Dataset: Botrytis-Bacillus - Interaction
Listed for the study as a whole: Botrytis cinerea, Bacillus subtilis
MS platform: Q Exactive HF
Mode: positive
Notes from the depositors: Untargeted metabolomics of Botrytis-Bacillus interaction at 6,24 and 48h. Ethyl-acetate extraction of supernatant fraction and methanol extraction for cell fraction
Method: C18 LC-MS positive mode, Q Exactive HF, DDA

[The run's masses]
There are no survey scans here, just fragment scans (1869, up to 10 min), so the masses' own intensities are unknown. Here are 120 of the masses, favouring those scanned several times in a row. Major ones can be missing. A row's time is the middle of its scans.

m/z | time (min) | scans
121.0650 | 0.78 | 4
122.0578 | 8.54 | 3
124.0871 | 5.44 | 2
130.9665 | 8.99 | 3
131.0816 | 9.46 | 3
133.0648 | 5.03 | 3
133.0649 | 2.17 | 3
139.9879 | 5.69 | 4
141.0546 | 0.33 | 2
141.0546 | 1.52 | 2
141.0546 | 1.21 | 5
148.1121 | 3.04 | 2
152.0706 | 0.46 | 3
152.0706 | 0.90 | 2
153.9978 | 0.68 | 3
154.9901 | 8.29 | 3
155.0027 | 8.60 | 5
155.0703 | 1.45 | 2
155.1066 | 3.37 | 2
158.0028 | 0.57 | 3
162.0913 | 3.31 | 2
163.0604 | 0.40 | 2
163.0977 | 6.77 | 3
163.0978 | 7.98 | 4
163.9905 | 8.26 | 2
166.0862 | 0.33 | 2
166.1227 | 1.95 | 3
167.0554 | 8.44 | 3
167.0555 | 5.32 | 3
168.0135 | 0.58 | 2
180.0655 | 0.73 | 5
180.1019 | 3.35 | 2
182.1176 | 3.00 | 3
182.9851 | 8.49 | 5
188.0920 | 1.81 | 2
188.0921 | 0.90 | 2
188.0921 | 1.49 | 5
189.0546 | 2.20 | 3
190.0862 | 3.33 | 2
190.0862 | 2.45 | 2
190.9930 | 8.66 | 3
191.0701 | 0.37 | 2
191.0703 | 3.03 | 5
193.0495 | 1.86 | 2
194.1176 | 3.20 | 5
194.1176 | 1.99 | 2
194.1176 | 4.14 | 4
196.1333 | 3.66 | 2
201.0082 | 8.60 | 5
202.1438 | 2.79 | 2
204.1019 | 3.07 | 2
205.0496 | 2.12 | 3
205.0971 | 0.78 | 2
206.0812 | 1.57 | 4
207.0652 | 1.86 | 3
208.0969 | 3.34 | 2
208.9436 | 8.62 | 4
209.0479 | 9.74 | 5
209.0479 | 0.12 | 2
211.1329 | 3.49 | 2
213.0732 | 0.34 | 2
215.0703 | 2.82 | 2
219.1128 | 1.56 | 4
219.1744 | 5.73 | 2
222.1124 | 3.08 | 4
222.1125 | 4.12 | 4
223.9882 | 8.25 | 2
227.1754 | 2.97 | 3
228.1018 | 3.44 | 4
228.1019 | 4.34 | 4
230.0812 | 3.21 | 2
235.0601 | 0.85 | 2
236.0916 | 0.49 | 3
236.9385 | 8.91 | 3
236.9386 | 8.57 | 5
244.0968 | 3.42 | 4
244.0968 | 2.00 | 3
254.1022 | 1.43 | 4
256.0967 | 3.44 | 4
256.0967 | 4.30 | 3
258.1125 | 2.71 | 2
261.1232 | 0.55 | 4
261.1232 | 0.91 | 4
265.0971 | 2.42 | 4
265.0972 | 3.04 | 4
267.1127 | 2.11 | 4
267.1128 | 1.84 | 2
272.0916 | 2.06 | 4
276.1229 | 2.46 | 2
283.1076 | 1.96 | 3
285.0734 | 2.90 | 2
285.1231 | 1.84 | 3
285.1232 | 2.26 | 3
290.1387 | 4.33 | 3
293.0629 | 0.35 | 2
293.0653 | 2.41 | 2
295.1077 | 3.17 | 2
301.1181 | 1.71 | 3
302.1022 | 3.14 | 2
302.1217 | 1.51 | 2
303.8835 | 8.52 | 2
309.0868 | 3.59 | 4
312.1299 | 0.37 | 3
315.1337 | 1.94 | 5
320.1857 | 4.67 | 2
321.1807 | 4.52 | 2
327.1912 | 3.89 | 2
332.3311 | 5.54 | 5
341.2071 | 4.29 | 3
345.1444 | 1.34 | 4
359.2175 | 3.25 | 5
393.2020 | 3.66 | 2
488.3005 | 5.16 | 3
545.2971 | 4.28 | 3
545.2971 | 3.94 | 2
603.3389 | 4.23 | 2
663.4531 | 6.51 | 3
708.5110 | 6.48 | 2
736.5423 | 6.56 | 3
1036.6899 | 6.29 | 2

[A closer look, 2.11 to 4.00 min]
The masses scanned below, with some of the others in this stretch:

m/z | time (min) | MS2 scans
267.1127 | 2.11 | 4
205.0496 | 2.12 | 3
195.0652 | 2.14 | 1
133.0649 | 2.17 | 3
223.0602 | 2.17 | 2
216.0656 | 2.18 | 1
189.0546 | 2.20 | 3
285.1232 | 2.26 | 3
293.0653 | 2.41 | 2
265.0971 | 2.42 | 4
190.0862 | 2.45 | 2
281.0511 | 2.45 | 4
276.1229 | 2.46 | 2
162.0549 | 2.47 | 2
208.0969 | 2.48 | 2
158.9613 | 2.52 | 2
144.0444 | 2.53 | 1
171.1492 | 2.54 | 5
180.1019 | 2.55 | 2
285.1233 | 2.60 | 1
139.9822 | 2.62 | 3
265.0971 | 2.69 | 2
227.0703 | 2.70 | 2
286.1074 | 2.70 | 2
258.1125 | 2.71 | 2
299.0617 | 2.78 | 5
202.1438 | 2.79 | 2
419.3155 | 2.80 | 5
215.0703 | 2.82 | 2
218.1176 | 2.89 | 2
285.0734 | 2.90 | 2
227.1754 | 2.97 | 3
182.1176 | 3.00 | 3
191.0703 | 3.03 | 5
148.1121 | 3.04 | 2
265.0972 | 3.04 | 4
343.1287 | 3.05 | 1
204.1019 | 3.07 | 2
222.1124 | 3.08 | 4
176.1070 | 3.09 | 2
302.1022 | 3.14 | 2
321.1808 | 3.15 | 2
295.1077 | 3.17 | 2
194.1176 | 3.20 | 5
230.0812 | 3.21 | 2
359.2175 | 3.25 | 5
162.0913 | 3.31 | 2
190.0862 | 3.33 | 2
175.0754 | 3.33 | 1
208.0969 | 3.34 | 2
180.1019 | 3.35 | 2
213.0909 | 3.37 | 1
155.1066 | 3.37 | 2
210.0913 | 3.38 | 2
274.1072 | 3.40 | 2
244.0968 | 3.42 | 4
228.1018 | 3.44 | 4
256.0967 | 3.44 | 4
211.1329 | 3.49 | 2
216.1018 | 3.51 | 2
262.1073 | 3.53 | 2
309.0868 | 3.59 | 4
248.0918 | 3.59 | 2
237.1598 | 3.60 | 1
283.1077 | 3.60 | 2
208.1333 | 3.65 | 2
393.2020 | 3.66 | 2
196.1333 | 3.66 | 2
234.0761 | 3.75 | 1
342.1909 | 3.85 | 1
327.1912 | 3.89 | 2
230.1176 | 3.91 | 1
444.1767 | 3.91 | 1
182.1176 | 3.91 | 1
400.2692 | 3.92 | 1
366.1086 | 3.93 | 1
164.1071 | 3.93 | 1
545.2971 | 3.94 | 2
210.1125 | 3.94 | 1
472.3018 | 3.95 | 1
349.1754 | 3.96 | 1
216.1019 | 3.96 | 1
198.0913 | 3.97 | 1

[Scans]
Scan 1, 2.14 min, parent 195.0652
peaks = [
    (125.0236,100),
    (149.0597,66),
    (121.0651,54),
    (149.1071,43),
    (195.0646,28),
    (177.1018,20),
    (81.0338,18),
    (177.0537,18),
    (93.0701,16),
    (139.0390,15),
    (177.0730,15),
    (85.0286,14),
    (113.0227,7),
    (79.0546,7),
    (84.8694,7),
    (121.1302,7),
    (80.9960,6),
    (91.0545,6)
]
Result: Ion formula C10H11O4+; adduct and structure open. Estimated probability 1.00.
Annotated peaks: 79.0546 C6H7+; 81.0338 C5H5O+; 85.0286 C4H5O2+; 91.0545 C7H7+; 93.0701 C7H9+; 113.0227 C5H5O3+ loss of C5H6O; 121.0651 C8H9O+ loss of C2H2O3; 125.0236 C6H5O3+ loss of C4H6O; 139.0390 C7H7O3+ loss of C3H4O; 149.0597 C9H9O2+ loss of CH2O2; 195.0646 C10H11O4+ precursor

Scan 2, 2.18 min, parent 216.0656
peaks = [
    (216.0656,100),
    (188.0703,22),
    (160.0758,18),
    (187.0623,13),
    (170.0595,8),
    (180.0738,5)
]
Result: Ion C12H10NO3+, likely [M+H]+ of C12H9NO3; structure open. Estimated probability 0.91.
Annotated peaks: 160.0758 C10H10NO+ loss of C2O2; 170.0595 C11H8NO+ loss of CH2O2; 187.0623 C11H9NO2+•; 188.0703 C11H10NO2+ loss of CO; 216.0656 C12H10NO3+ precursor

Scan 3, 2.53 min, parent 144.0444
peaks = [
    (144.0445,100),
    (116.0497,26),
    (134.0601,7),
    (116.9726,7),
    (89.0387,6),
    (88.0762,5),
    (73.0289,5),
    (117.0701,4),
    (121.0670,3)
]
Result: Ion formula C9H6NO+; adduct and structure open. Estimated probability 1.00.
Annotated peaks: 89.0387 C7H5+ loss of C2HNO; 116.0497 C8H6N+ loss of CO; 144.0445 C9H6NO+ precursor

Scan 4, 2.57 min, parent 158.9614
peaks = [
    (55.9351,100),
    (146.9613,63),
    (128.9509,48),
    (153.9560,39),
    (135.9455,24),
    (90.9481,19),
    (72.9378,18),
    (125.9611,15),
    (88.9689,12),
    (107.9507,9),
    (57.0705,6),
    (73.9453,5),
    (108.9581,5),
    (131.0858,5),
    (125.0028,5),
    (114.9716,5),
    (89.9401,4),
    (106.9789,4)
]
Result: Likely salt cluster ion. Estimated probability 0.80.

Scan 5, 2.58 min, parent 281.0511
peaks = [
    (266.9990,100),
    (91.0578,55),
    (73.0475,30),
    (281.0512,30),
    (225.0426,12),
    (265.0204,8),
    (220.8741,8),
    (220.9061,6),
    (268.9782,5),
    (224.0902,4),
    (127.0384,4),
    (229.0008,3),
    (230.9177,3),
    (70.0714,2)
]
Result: Likely siloxane background ion. Estimated probability 0.95.

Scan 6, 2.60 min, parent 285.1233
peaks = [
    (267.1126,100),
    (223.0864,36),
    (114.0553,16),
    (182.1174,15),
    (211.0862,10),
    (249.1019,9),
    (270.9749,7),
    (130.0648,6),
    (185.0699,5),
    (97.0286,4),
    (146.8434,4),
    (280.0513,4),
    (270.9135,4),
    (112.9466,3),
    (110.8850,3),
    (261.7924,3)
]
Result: Ion C16H17N2O3+, likely [M+H]+ of C16H16N2O3; structure open. Estimated probability 0.78.
Annotated peaks: 97.0286 C5H5O2+; 114.0553 C5H8NO2+; 130.0648 C9H8N+; 211.0862 C13H11N2O+ loss of C3H6O2; 223.0864 C14H11N2O+ loss of C2H6O2; 249.1019 C16H13N2O+ loss of 2 H2O; 267.1126 C16H15N2O2+ loss of H2O

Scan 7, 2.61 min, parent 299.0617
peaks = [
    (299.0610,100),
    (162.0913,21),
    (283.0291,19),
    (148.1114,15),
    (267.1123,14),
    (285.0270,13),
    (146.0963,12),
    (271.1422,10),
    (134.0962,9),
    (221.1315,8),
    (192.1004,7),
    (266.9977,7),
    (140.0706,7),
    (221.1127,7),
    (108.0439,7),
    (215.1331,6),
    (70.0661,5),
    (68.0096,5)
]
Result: Best ion formula, uncertain: C12H16N2O3PS+. This scan alone may not settle the call.

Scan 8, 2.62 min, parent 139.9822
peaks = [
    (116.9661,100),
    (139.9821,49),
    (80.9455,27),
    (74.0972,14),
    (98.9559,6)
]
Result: Likely inorganic or metal-containing ion. Estimated probability 0.65.

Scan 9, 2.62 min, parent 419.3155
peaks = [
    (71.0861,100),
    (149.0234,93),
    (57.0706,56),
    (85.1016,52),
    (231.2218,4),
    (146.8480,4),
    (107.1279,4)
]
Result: Ion C26H43O4+, likely [M+H]+ of C26H42O4; structure open. Estimated probability 0.98.
Annotated peaks: 57.0706 C4H9+; 71.0861 C5H11+; 85.1016 C6H13+; 149.0234 C8H5O3+

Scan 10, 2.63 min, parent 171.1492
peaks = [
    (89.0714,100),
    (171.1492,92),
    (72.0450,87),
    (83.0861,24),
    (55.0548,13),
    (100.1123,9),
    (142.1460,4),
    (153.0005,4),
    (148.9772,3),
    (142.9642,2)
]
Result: Ion C9H19N2O+, likely [M+H]+ of C9H18N2O; structure open. Estimated probability 0.90.
Ranked candidates for C9H18N2O [M+H]+: 3-Cyclohexyl-1,1-dimethylurea, CN(C)C(=O)NC1CCCCC1 0.28; not listed 0.72
Annotated peaks: 55.0548 C4H7+; 72.0450 C3H6NO+ loss of C6H13N; 83.0861 C6H11+ loss of C3H8N2O; 89.0714 C3H9N2O+ loss of C6H10; 100.1123 C6H14N+ loss of C3H5NO; 171.1492 C9H19N2O+ precursor

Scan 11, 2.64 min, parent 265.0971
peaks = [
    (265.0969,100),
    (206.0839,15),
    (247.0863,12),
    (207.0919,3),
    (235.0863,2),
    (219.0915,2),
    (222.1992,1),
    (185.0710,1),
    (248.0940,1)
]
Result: Likely Perlolyrine, OCc1ccc(-c2nccc3c2[nH]c2ccccc23)o1 (C16H12N2O2, [M+H]+). Estimated probability 0.73.
Ranked candidates for C16H12N2O2 [M+H]+: Perlolyrine, OCc1ccc(-c2nccc3c2[nH]c2ccccc23)o1 0.73; not listed 0.27
Annotated peaks: 185.0710 C11H9N2O+ loss of C5H4O; 206.0839 C14H10N2+•; 207.0919 C14H11N2+ loss of C2H2O2; 219.0915 C15H11N2+ loss of CH2O2; 235.0863 C15H11N2O+ loss of CH2O; 247.0863 C16H11N2O+ loss of H2O; 265.0969 C16H13N2O2+ precursor

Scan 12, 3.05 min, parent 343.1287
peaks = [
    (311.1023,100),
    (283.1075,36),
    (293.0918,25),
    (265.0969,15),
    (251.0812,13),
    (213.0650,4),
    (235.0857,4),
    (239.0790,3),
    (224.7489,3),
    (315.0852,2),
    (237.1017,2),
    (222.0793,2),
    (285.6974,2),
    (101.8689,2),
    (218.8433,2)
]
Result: Ion C18H19N2O5+, likely [M+H]+ of C18H18N2O5; structure open. Estimated probability 0.89.
Annotated peaks: 251.0812 C15H11N2O2+ loss of C3H8O3; 265.0969 C16H13N2O2+ loss of C2H6O3; 283.1075 C16H15N2O3+ loss of C2H4O2; 293.0918 C17H13N2O3+; 311.1023 C17H15N2O4+ loss of CH4O

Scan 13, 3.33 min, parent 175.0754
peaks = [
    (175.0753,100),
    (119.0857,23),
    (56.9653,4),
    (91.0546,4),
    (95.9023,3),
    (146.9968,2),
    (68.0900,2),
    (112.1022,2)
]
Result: Ion C11H11O2+, likely [M+H]+ of C11H10O2; structure open. Estimated probability 0.74.
Ranked candidates for C11H10O2 [M+H]+: 5,8-dimethylchromen-2-one, Cc1ccc(C)c2oc(=O)ccc12 0.11; 4,7-dimethyl-3H-indene-1,2-dione, Cc1ccc(C)c2c1CC(=O)C2=O 0.10; 3-methyl-7H-cyclohepta[b]furan-5-carbaldehyde, Cc1coc2c1=CC(C=O)=CCC=2 0.06; 2,7-dimethyl-1-benzofuran-4-carbaldehyde, Cc1cc2c(C=O)ccc(C)c2o1 0.05; 3-methyl-4-phenylcyclobutane-1,2-dione, CC1C(=O)C(=O)C1c1ccccc1 0.03; not listed 0.65
Annotated peaks: 91.0546 C7H7+ loss of C4H4O2; 119.0857 C9H11+ loss of C2O2; 175.0753 C11H11O2+ precursor

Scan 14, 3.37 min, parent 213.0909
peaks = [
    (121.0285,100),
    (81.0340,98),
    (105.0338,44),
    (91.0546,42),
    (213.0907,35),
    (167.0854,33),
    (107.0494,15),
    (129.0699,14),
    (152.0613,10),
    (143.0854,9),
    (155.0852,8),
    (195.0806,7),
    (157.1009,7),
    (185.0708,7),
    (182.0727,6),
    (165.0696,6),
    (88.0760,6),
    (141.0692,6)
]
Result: Ion formula C14H13O2+; adduct and structure open. Estimated probability 1.00.
Annotated peaks: 81.0340 C5H5O+; 91.0546 C7H7+; 105.0338 C7H5O+; 107.0494 C7H7O+; 121.0285 C7H5O2+ loss of C7H8; 129.0699 C10H9+ loss of C4H4O2; 141.0692 C11H9+ loss of C3H4O2; 143.0854 C11H11+ loss of C3H2O2; 155.0852 C12H11+ loss of C2H2O2; 157.1009 C12H13+ loss of C2O2; 165.0696 C13H9+ loss of CH4O2; 167.0854 C13H11+ loss of CH2O2; 195.0806 C14H11O+ loss of H2O; 213.0907 C14H13O2+ precursor

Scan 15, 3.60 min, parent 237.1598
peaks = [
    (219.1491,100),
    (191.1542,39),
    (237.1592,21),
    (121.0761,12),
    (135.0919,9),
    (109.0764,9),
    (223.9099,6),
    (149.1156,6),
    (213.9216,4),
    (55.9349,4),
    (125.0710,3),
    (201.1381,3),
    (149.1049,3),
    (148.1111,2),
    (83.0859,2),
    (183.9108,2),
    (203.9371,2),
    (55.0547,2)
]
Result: Ion C13H21N2O2+, likely [M+H]+ of C13H20N2O2; structure open. Estimated probability 0.93.
Annotated peaks: 109.0764 C6H9N2+; 121.0761 C7H9N2+; 135.0919 C8H11N2+; 191.1542 C12H19N2+ loss of CH2O2; 219.1491 C13H19N2O+ loss of H2O; 237.1592 C13H21N2O2+ precursor

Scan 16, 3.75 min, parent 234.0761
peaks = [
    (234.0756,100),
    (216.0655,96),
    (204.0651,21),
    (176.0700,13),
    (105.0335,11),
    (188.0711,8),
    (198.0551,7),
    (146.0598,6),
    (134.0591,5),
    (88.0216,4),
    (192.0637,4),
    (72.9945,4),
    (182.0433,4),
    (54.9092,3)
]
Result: Ion C12H12NO4+, likely [M+H]+ of C12H11NO4; structure open. Estimated probability 0.85.
Annotated peaks: 105.0335 C7H5O+; 146.0598 C9H8NO+ loss of C3H4O3; 176.0700 C10H10NO2+ loss of C2H2O2; 188.0711 C11H10NO2+ loss of CH2O2; 198.0551 C12H8NO2+ loss of 2 H2O; 204.0651 C11H10NO3+ loss of CH2O; 216.0655 C12H10NO3+ loss of H2O; 234.0756 C12H12NO4+ precursor

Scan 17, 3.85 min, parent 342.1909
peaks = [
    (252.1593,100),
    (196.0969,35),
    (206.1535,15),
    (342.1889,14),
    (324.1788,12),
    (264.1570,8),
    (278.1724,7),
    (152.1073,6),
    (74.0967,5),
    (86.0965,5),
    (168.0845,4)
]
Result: Ion C17H28NO6+, likely [M+H]+ of C17H27NO6; structure open. Estimated probability 0.88.
Annotated peaks: 74.0967 C4H12N+; 86.0965 C5H12N+; 152.1073 C9H14NO+; 196.0969 C10H14NO3+; 206.1535 C13H20NO+; 252.1593 C14H22NO3+ loss of C3H6O3; 342.1889 C17H28NO6+ precursor

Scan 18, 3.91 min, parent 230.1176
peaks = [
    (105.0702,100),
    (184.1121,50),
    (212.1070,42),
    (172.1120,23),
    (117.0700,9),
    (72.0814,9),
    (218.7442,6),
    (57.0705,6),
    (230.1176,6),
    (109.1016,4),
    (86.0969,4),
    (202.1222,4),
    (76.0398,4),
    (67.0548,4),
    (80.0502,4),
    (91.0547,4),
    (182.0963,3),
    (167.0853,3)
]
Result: Ion C14H16NO2+, likely [M+H]+ of C14H15NO2; structure open. Estimated probability 0.97.
Annotated peaks: 57.0705 C4H9+; 72.0814 C4H10N+; 105.0702 C8H9+; 109.1016 C8H13+; 117.0700 C9H9+; 172.1120 C12H14N+ loss of C2H2O2; 184.1121 C13H14N+ loss of CH2O2; 212.1070 C14H14NO+ loss of H2O; 230.1176 C14H16NO2+ precursor

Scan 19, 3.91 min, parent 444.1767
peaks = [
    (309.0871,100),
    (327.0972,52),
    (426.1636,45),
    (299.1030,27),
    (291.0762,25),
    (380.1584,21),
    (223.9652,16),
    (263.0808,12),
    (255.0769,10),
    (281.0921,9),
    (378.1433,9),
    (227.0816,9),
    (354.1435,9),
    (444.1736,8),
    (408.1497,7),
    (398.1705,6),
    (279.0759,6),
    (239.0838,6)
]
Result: Ion C22H26N3O7+, likely [M+H]+ of C22H25N3O7; structure open. Estimated probability 0.97. Class: Harmala alkaloids.
Annotated peaks: 227.0816 C13H11N2O2+; 255.0769 C14H11N2O3+; 279.0759 C16H11N2O3+; 281.0921 C16H13N2O3+; 299.1030 C16H15N2O4+; 309.0871 C17H13N2O4+; 327.0972 C17H15N2O5+; 380.1584 C18H24N2O7+•; 398.1705 C21H24N3O5+ loss of CH2O2; 444.1736 C22H26N3O7+ precursor

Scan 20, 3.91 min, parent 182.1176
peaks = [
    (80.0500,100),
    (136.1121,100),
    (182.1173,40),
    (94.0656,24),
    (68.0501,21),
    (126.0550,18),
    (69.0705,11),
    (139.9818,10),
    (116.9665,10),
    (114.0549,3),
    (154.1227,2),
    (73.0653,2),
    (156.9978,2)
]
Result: Ion formula C10H16NO2+; adduct and structure open. Estimated probability 1.00. Class: Carboxylic acids and derivatives. May be an in-source fragment.
Annotated peaks: 68.0501 C4H6N+; 69.0705 C5H9+; 80.0500 C5H6N+; 94.0656 C6H8N+ loss of C4H8O2; 126.0550 C6H8NO2+ loss of C4H8; 136.1121 C9H14N+ loss of CH2O2; 182.1173 C10H16NO2+ precursor

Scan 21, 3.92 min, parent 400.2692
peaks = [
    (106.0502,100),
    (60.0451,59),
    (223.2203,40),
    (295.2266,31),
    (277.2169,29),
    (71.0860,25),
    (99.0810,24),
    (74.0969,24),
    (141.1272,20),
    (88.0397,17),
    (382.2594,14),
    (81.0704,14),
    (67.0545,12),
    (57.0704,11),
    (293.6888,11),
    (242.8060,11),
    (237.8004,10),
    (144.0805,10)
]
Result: Ion C21H38NO6+, likely [M+H]+ of C21H37NO6; structure open. Estimated probability 0.94. Class: Carboxylic acids and derivatives.
Ranked candidates for C21H37NO6 [M+H]+: CCCCCC(=O)CCCC(=O)CCCCCCCC(=O)NC(CO)C(=O)O (in silico) 0.09; CCCCCCCCC(=O)C(=O)CCCCCCCC(=O)NC(CO)C(=O)O (in silico) 0.03; not listed 0.88
Annotated peaks: 57.0704 C4H9+; 60.0451 C2H6NO+; 67.0545 C5H7+; 71.0860 C5H11+; 74.0969 C4H12N+; 81.0704 C6H9+; 88.0397 C3H6NO2+; 99.0810 C6H11O+; 106.0502 C3H8NO3+; 141.1272 C9H17O+; 144.0805 C10H10N+; 277.2169 C18H29O2+; 295.2266 C18H31O3+; 382.2594 C21H36NO5+ loss of H2O

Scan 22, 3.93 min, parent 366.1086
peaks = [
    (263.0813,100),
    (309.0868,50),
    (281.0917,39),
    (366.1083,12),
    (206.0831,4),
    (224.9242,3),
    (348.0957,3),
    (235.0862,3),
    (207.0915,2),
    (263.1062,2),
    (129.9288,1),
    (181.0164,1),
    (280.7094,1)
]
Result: Ion C19H16N3O5+, likely [M+H]+ of C19H15N3O5; structure open. Estimated probability 0.98.
Ranked candidates for C19H15N3O5 [M+H]+: O=C(O)CNC(=O)c1cc2c([nH]c3ccccc32)c(-c2ccc(CO)o2)n1 (in silico) 0.18; not listed 0.82
Annotated peaks: 263.0813 C16H11N2O2+; 281.0917 C16H13N2O3+ loss of C3H3NO2; 309.0868 C17H13N2O4+ loss of C2H3NO; 366.1083 C19H16N3O5+ precursor

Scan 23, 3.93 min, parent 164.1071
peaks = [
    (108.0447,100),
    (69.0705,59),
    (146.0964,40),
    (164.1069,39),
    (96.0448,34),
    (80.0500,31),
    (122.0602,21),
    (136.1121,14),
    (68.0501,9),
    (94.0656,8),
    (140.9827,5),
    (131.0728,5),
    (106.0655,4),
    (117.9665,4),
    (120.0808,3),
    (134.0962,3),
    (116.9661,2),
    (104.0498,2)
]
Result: Ion formula C10H14NO+; adduct and structure open. May be an in-source fragment. Estimated probability 1.00.
Annotated peaks: 68.0501 C4H6N+ loss of C6H8O; 69.0705 C5H9+ loss of C5H5NO; 80.0500 C5H6N+ loss of C5H8O; 94.0656 C6H8N+ loss of C4H6O; 96.0448 C5H6NO+ loss of C5H8; 106.0655 C7H8N+ loss of C3H6O; 108.0447 C6H6NO+ loss of C4H8; 122.0602 C7H8NO+ loss of C3H6; 136.1121 C9H14N+ loss of CO; 146.0964 C10H12N+ loss of H2O; 164.1069 C10H14NO+ precursor

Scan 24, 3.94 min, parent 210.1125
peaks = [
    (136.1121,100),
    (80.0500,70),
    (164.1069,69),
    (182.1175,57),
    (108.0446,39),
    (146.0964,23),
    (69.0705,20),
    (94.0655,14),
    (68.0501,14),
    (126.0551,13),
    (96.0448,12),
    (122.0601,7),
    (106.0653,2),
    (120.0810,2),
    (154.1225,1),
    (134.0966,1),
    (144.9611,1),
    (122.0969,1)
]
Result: Ion C11H16NO3+, likely [M+H]+ of C11H15NO3; structure open. Estimated probability 1.00. Class: Carboxylic acids and derivatives.
Ranked candidates for C11H15NO3 [M+H]+: 2-(2-formylpyrrol-1-yl)-4-methylpentanoic acid, CC(C)CC(C(=O)O)n1cccc1C=O 0.24; 2-(2-formylpyrrol-1-yl)-3-methylpentanoic acid, CCC(C)C(C(=O)O)n1cccc1C=O 0.15; 6-(5-formyl-1H-pyrrol-2-yl)hexanoic acid, O=Cc1ccc(CCCCCC(=O)O)[nH]1 0.05; not listed 0.56
Annotated peaks: 68.0501 C4H6N+; 69.0705 C5H9+; 80.0500 C5H6N+; 94.0655 C6H8N+; 96.0448 C5H6NO+; 108.0446 C6H6NO+; 122.0601 C7H8NO+ loss of C4H8O2; 126.0551 C6H8NO2+ loss of C5H8O; 136.1121 C9H14N+ loss of C2H2O3; 146.0964 C10H12N+ loss of CH2O2 + H2O; 164.1069 C10H14NO+ loss of CH2O2; 182.1175 C10H16NO2+ loss of CO

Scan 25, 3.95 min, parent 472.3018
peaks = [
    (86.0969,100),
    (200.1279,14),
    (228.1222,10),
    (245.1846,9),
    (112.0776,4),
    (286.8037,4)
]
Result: Ion C23H42N3O7+, likely [M+H]+ of C23H41N3O7; structure open. Estimated probability 0.97.
Annotated peaks: 86.0969 C5H12N+; 200.1279 C10H18NO3+

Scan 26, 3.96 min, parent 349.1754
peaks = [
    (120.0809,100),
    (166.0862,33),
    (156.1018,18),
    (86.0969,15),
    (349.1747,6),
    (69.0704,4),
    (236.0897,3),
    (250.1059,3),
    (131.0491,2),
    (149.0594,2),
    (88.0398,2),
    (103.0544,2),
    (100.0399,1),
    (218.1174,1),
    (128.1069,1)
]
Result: Level 3: related to the [M+H]+ ion of a known compound, CCCC=CC(=O)NC(Cc1ccccc1)C(=O)O, with +C3H5NO2 (+87.0320 Da). That gives C18H24N2O5 ([M+H]+). The scaffold is a hypothesis.
Annotated peaks: 69.0704 C5H9+; 86.0969 C5H12N+; 103.0544 C8H7+; 120.0809 C8H10N+; 131.0491 C9H7O+; 149.0594 C9H9O2+; 156.1018 C8H14NO2+; 166.0862 C9H12NO2+; 218.1174 C13H16NO2+; 349.1747 C18H25N2O5+ precursor

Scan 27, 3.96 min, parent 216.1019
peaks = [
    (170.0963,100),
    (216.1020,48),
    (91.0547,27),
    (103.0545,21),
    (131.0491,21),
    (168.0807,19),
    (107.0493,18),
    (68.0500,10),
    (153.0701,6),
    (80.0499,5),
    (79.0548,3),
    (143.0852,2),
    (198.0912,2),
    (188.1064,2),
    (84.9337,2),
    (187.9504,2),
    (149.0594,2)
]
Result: [M+H]+, C13H13NO2, O=C(O)C(Cc1ccccc1)n1cccc1, 3-phenyl-2-pyrrolylpropanoic acid [level 2] Stereochemistry is not determined. Compound class: Phenylpropanoic acids.
Annotated peaks: 68.0500 C4H6N+ from *n1cccc1; 79.0548 C6H7+ from *c1ccccc1; 80.0499 C5H6N+; 91.0547 C7H7+ benzyl/tropylium; 103.0545 C8H7+; 107.0493 C7H7O+; 131.0491 C9H7O+ loss of C4H7NO; 143.0852 C11H11+ loss of C2H3NO2; 149.0594 C9H9O2+ from *C(Cc1ccccc1)C(=O)O; 153.0701 C12H9+ loss of CH5NO2; 168.0807 C12H10N+ loss of CH4O2; 170.0963 C12H12N+ loss of CH2O2; 188.1064 C12H14NO+ loss of CO; 216.1020 C13H14NO2+ precursor

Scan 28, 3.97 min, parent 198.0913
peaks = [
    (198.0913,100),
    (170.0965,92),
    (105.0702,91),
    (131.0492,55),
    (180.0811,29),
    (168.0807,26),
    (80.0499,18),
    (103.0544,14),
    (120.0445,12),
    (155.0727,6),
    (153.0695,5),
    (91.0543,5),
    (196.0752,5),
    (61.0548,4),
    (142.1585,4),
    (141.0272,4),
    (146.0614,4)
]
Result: Elutes with scan 27, and the two masses fit one molecule, C13H13NO2, as [M+H]+ there and [M+H-H2O]+ here. The ion is then C13H12NO+.
Annotated peaks: 80.0499 C5H6N+; 91.0543 C7H7+; 103.0544 C8H7+ loss of C5H5NO; 105.0702 C8H9+ loss of C5H3NO; 120.0445 C7H6NO+ loss of C6H6; 131.0492 C9H7O+ loss of C4H5N; 153.0695 C12H9+ loss of CH3NO; 168.0807 C12H10N+ loss of CH2O; 170.0965 C12H12N+ loss of CO; 180.0811 C13H10N+ loss of H2O; 198.0913 C13H12NO+ precursor

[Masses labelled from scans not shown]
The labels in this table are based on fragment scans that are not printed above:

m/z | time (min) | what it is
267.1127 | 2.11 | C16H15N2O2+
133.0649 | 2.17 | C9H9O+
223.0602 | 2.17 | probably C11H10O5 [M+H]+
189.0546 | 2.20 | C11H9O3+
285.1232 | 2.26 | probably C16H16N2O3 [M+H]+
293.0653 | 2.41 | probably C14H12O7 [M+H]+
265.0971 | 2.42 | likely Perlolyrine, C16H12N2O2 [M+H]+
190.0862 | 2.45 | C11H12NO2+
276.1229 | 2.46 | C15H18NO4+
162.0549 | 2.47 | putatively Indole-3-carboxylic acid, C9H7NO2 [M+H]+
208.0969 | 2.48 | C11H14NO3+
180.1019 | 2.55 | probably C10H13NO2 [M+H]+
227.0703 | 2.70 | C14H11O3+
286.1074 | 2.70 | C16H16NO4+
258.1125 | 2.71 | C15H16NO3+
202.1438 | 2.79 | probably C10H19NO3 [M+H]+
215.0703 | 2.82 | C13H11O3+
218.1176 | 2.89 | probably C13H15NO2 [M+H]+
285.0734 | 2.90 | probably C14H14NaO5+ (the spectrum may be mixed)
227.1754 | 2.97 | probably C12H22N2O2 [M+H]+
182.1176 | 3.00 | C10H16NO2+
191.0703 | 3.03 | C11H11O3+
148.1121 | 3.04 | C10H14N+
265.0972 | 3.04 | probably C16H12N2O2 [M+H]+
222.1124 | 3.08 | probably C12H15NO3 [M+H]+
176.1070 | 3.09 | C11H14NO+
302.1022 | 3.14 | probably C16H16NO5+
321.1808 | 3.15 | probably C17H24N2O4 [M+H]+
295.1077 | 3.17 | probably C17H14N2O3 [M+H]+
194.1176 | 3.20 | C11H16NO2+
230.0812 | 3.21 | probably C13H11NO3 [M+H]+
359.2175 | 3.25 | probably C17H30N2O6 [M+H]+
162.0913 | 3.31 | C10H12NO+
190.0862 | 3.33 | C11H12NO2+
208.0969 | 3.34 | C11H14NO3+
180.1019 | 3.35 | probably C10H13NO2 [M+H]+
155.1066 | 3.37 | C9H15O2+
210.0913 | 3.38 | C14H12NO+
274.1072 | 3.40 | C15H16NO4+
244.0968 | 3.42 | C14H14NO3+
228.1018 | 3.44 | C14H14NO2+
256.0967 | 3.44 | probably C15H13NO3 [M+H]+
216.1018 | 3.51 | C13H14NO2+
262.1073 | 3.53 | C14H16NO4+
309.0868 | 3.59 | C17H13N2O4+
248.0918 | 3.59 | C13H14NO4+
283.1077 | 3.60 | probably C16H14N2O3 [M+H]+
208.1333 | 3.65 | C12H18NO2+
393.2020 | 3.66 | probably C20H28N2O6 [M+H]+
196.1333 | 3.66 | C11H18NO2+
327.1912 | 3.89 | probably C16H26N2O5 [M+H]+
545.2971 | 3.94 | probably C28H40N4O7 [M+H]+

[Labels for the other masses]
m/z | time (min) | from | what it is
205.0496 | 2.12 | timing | probably [M+H-H2O]+ of the molecule that gives 223.0602 (C11H10O5)
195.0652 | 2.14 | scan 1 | C10H11O4+
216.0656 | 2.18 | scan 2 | probably C12H9NO3 [M+H]+
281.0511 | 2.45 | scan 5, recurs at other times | probably a siloxane background ion (perhaps background, or a peak's tail)
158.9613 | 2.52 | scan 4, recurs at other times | probably a salt cluster ion (perhaps background, or a peak's tail)
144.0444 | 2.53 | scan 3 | C9H6NO+
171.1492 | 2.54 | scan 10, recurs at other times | probably C9H18N2O [M+H]+ (perhaps background, or a peak's tail)
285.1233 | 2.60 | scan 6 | probably C16H16N2O3 [M+H]+
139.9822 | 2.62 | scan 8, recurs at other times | probably an inorganic or metal-containing ion (perhaps background, or a peak's tail)
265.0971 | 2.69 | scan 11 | likely Perlolyrine, C16H12N2O2 [M+H]+
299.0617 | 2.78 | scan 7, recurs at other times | tentatively C12H16N2O3PS+ (perhaps background, or a peak's tail)
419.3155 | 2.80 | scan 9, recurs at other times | probably C26H42O4 [M+H]+ (perhaps background, or a peak's tail)
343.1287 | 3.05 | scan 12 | probably C18H18N2O5 [M+H]+
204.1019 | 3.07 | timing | probably [M+H-H2O]+ of the molecule that gives 222.1124 (C12H15NO3)
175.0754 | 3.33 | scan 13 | probably C11H10O2 [M+H]+
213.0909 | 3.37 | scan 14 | C14H13O2+
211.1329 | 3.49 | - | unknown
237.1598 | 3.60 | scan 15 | probably C13H20N2O2 [M+H]+
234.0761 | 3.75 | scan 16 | probably C12H11NO4 [M+H]+
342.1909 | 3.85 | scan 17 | probably C17H27NO6 [M+H]+
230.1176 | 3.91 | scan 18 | probably C14H15NO2 [M+H]+
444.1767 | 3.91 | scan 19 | probably C22H25N3O7 [M+H]+
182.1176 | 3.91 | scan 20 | C10H16NO2+
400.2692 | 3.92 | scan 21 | probably C21H37NO6 [M+H]+
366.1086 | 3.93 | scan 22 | probably C19H15N3O5 [M+H]+
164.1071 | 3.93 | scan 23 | C10H14NO+
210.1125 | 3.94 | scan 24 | probably C11H15NO3 [M+H]+
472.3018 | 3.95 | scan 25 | probably C23H41N3O7 [M+H]+
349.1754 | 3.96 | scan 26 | probably C18H24N2O5 [M+H]+
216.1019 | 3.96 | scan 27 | putatively 3-phenyl-2-pyrrolylpropanoic acid, C13H13NO2 [M+H]+
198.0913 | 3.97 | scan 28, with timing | probably [M+H-H2O]+ of the molecule that gives 216.1019 (putatively 3-phenyl-2-pyrrolylpropanoic acid)

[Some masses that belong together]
- At 2.17 min, 2 masses probably come from one molecule, C11H10O5: 223.0602 [M+H]+ and 205.0496 [M+H-H2O]+.
- At 3.08 min, 2 masses probably come from one molecule, C12H15NO3: 222.1124 [M+H]+ and 204.1019 [M+H-H2O]+.
- At 3.96 min, 2 masses probably come from one molecule, putatively 3-phenyl-2-pyrrolylpropanoic acid (C13H13NO2): 216.1019 [M+H]+ and 198.0913 [M+H-H2O]+.